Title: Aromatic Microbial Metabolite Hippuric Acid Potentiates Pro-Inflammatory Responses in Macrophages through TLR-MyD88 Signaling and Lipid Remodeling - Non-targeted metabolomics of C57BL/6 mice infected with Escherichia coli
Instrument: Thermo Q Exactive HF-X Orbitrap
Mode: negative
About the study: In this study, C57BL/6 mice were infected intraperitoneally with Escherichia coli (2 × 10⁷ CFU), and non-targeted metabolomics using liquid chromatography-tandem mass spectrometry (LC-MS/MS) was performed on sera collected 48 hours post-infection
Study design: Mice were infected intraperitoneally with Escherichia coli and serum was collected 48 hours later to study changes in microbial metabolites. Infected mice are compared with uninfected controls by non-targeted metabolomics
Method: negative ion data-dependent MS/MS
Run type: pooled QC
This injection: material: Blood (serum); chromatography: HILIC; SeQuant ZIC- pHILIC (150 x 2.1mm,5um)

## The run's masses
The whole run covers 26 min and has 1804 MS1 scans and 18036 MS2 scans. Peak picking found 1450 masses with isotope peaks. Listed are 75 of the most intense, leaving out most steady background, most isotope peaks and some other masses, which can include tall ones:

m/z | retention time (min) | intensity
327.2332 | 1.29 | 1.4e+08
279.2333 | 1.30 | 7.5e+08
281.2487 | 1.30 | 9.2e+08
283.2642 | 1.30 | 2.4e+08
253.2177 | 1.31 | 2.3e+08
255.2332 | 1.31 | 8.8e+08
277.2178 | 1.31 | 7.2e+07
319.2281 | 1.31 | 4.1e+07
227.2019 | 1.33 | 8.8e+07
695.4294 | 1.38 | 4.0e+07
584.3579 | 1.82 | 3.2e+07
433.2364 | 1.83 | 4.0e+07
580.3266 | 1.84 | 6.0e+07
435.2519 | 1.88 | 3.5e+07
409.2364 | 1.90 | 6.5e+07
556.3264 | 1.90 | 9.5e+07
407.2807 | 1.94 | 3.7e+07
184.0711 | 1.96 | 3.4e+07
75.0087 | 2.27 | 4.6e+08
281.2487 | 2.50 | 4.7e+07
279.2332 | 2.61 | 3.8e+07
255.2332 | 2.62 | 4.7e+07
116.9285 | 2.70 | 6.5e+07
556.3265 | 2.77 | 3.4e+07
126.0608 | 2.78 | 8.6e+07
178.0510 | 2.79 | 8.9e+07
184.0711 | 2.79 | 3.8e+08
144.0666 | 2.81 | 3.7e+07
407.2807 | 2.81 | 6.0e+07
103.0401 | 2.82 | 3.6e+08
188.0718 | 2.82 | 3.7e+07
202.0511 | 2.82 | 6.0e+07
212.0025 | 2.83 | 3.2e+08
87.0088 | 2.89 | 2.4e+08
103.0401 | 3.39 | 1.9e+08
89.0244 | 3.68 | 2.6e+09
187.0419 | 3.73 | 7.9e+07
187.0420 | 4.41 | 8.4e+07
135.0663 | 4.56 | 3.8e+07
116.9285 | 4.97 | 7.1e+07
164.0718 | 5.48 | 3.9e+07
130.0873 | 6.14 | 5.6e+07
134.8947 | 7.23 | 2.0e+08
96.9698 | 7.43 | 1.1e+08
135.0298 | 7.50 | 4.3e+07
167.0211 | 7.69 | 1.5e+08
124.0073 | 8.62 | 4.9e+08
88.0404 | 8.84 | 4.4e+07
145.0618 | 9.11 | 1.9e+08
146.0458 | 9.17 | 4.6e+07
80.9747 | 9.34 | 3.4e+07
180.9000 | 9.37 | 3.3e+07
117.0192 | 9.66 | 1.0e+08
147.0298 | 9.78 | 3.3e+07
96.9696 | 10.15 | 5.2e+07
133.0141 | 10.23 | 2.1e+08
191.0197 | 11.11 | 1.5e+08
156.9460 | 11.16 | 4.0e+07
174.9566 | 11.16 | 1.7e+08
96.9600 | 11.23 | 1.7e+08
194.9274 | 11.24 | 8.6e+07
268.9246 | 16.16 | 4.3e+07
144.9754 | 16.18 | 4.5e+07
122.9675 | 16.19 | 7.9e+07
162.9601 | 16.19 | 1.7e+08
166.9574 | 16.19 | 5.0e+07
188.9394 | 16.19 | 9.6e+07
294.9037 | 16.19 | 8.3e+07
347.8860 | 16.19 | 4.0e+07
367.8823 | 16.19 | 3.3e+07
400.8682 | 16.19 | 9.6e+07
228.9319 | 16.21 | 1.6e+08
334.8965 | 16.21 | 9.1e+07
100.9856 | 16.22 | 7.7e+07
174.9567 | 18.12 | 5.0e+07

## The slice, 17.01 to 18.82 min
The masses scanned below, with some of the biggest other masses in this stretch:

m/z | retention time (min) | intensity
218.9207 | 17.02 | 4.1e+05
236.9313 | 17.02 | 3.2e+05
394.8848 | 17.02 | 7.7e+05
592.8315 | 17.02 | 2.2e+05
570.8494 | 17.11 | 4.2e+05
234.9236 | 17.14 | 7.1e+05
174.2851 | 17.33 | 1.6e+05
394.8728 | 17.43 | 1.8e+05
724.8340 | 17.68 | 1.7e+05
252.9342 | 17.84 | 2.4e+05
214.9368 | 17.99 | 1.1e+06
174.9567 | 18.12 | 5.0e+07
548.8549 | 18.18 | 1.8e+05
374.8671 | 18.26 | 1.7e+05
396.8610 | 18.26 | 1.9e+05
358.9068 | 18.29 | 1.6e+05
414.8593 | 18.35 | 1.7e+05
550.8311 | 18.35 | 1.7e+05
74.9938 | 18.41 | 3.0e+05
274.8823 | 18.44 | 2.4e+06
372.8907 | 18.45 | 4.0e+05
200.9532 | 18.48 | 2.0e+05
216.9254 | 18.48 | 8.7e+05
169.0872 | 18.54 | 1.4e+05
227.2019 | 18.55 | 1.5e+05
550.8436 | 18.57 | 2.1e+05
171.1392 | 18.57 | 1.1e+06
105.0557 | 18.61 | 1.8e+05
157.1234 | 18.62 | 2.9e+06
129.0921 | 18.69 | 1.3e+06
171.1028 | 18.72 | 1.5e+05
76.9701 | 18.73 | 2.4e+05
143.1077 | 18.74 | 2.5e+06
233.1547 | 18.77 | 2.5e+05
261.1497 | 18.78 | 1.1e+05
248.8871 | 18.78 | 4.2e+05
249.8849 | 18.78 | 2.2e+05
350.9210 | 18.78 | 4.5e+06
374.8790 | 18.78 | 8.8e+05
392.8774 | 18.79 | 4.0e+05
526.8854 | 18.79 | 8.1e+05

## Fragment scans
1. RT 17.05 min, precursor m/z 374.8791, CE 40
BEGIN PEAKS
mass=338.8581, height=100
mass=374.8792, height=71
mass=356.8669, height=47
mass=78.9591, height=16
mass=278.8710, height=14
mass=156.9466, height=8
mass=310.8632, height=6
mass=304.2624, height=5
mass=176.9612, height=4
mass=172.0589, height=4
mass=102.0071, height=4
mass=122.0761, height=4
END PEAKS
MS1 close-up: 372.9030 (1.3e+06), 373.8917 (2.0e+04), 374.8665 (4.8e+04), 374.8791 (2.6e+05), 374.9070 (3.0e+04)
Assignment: Likely inorganic or metal-containing ion. Estimated probability 0.80.

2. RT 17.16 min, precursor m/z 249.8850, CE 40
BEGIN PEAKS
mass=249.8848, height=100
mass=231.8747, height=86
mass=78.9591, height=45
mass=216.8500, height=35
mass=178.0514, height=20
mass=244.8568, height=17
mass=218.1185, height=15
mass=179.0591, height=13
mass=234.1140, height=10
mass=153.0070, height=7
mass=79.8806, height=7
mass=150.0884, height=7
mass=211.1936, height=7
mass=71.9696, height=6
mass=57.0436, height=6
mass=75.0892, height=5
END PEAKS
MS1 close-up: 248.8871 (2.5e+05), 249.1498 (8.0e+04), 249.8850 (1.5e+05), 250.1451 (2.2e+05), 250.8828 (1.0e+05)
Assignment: Likely inorganic or metal-containing ion. Estimated probability 0.80. The spectrum may be mixed.

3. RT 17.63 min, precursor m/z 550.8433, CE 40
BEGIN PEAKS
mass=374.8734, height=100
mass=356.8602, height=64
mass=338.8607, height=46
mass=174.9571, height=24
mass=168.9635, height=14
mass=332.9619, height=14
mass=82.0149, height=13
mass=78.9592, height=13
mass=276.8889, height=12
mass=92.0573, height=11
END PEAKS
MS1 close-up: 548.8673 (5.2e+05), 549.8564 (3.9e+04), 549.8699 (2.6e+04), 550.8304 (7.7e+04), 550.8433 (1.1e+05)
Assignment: Likely inorganic or metal-containing ion. Estimated probability 0.80.

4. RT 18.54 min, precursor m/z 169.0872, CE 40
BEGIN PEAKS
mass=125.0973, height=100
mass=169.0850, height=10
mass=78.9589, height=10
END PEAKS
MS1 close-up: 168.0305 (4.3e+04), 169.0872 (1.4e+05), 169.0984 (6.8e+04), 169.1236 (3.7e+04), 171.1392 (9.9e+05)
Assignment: C9H13O3-; most likely C9H14O3 as [M-H]-. No structure assigned. Estimated probability 0.93.
Fragment ions:
  m/z 125.0973 C8H13O-

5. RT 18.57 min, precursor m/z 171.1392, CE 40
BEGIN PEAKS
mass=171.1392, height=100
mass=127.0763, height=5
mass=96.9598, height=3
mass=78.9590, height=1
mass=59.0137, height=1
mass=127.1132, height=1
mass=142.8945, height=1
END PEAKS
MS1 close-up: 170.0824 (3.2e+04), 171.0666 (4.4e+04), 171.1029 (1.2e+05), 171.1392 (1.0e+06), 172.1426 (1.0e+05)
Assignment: C10H19O2-; most likely C10H20O2 as [M-H]-. No structure assigned. Estimated probability 0.99.
Fragment ions:
  m/z 171.1392 C10H19O2- (precursor)
  m/z 127.1132 C8H15O-
  m/z 127.0763 C7H11O2-
  m/z 59.0137 C2H3O2-

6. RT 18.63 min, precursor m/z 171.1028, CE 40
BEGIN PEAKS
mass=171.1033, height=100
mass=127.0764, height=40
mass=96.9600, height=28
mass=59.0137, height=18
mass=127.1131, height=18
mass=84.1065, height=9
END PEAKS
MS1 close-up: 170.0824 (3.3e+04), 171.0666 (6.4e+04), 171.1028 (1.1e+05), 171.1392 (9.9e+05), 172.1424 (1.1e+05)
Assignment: Composition C9H15O3-; not identified further. Estimated probability 0.99.
Fragment ions:
  m/z 171.1033 C9H15O3- (precursor)
  m/z 127.1131 C8H15O-
  m/z 127.0764 C7H11O2-
  m/z 59.0137 C2H3O2-

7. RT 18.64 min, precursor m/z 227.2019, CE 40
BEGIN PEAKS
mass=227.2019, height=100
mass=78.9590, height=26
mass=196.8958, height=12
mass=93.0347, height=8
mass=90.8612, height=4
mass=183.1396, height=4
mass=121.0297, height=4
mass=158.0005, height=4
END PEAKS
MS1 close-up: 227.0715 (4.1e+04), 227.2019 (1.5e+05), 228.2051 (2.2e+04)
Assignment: Best ion formula, uncertain: C14H27O2-.

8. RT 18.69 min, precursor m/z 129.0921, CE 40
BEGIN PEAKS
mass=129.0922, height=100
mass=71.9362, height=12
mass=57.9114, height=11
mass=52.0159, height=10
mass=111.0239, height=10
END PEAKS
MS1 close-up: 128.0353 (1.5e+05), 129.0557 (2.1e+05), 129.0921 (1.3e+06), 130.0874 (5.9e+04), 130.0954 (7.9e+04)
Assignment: Composition C7H13O2-; not identified further.

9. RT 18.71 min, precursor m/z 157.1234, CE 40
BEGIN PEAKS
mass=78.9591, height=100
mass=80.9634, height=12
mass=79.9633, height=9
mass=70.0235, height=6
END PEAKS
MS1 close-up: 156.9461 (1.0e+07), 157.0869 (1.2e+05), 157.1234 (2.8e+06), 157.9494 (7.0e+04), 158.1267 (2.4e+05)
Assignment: Best ion formula, uncertain: C9H17O2-. Some main peaks are unassigned, so the spectrum may be mixed. The spectrum may be mixed.

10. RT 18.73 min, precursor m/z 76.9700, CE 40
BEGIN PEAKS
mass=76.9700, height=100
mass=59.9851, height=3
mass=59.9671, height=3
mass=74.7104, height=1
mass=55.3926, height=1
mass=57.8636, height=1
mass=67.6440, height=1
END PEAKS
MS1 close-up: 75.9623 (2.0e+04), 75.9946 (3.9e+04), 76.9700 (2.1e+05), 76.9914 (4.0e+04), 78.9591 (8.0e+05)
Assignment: Likely inorganic or metal-containing ion. This scan alone may not settle the call. Estimated probability 0.78.

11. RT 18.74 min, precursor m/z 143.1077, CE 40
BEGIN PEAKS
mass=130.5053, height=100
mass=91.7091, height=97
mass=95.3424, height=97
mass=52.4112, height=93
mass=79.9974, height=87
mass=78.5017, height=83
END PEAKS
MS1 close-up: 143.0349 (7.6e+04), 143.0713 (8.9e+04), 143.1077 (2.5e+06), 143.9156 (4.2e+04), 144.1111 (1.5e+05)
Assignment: Composition C8H15O2-; not identified further. This scan alone may not settle the call. Some main peaks are unassigned, so the spectrum may be mixed.

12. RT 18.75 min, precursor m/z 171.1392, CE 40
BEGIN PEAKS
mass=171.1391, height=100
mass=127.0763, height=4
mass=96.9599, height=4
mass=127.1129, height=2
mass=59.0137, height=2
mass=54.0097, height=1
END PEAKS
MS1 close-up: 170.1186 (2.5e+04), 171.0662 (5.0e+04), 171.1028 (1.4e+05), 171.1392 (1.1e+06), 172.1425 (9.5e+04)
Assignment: C10H19O2-; most likely C10H20O2 as [M-H]-. No structure assigned. Estimated probability 0.98.
Fragment ions:
  m/z 171.1391 C10H19O2- (precursor)
  m/z 127.1129 C8H15O-
  m/z 127.0763 C7H11O2-
  m/z 59.0137 C2H3O2-

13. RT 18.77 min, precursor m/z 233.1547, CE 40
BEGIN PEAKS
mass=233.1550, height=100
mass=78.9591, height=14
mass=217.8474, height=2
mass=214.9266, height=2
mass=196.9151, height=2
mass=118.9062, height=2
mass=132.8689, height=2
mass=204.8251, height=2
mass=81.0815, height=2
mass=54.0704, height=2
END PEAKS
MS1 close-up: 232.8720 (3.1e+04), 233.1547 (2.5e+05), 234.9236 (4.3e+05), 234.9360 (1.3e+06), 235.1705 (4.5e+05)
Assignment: Best ion formula, uncertain: C15H21O2-. This scan alone may not settle the call.

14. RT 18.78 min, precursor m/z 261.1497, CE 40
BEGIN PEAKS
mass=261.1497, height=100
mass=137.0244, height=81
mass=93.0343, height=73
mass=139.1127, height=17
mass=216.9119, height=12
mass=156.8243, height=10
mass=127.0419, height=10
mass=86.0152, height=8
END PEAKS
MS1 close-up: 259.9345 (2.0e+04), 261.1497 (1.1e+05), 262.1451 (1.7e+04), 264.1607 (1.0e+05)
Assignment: Tentatively Homosalate, CC1CC(OC(=O)c2ccccc2O)CC(C)(C)C1 or a related isomer (C16H22O3, [M-H]-). Estimated probability 0.52. Class: Benzene and substituted derivatives.
Possible structures for C16H22O3 [M-H]- (probability):
  Homosalate, CC1CC(OC(=O)c2ccccc2O)CC(C)(C)C1 (0.46)
  not listed (0.54)
Fragment ions:
  m/z 261.1497 C16H21O3- (precursor)
  m/z 139.1127 C9H15O-
  m/z 137.0244 C7H5O3-
  m/z 93.0343 C6H5O-

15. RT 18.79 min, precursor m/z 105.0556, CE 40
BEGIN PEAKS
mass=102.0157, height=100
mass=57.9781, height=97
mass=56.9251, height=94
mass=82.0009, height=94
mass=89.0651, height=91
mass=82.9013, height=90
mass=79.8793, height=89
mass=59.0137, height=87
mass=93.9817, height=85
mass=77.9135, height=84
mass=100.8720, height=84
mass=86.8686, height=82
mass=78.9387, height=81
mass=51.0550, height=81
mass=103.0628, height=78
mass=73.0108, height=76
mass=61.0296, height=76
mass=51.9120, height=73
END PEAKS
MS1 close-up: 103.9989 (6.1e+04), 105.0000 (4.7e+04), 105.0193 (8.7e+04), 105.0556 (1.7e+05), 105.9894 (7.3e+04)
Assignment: Best ion formula, uncertain: C4H9O3-. Another ion of the same compound would help confirm this. Some main peaks are unassigned, so the spectrum may be mixed.

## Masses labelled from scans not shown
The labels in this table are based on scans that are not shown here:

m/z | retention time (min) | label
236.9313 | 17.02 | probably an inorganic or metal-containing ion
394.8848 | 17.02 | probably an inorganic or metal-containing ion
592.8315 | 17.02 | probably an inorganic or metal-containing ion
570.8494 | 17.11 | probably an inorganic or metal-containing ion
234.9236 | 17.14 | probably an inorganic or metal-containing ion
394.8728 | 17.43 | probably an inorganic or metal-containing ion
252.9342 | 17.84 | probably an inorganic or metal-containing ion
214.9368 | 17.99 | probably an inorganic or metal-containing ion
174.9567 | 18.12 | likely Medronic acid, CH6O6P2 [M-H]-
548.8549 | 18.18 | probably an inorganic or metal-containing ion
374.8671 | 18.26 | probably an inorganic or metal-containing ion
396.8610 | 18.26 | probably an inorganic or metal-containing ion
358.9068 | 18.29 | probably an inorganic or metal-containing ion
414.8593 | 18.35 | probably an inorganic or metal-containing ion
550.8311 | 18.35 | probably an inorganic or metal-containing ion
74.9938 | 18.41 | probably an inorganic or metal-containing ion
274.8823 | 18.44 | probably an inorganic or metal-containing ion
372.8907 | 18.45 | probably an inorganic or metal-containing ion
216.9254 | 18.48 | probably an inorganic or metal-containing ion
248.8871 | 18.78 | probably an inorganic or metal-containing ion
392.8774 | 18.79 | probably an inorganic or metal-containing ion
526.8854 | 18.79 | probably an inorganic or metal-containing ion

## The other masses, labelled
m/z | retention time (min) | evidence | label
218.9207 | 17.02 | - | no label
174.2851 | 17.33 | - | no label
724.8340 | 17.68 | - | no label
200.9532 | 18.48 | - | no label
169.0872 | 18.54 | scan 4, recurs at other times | probably C9H14O3 [M-H]- (perhaps background, or a peak's tail)
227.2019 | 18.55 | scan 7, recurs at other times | tentatively C14H27O2- (perhaps background, or a peak's tail)
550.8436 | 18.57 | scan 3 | probably an inorganic or metal-containing ion
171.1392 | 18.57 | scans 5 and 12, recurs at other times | probably C10H20O2 [M-H]- (perhaps background, or a peak's tail)
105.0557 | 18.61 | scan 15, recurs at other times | tentatively C4H9O3- (the spectrum may be mixed) (perhaps background, or a peak's tail)
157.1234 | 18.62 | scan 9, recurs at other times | tentatively C9H17O2- (the spectrum may be mixed) (perhaps background, or a peak's tail)
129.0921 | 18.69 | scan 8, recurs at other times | probably C7H13O2- (perhaps background, or a peak's tail)
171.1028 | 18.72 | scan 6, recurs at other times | C9H15O3- (perhaps background, or a peak's tail)
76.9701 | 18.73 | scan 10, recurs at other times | probably an inorganic or metal-containing ion (perhaps background, or a peak's tail)
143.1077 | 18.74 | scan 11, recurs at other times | probably C8H15O2- (the spectrum may be mixed) (perhaps background, or a peak's tail)
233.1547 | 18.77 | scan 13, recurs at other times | tentatively C15H21O2- (perhaps background, or a peak's tail)
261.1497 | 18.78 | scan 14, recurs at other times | tentatively Homosalate or an isomer, C16H22O3 [M-H]-, usually a lab contaminant (perhaps background, or a peak's tail)
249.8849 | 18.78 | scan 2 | probably an inorganic or metal-containing ion
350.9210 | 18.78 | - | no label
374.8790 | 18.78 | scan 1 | probably an inorganic or metal-containing ion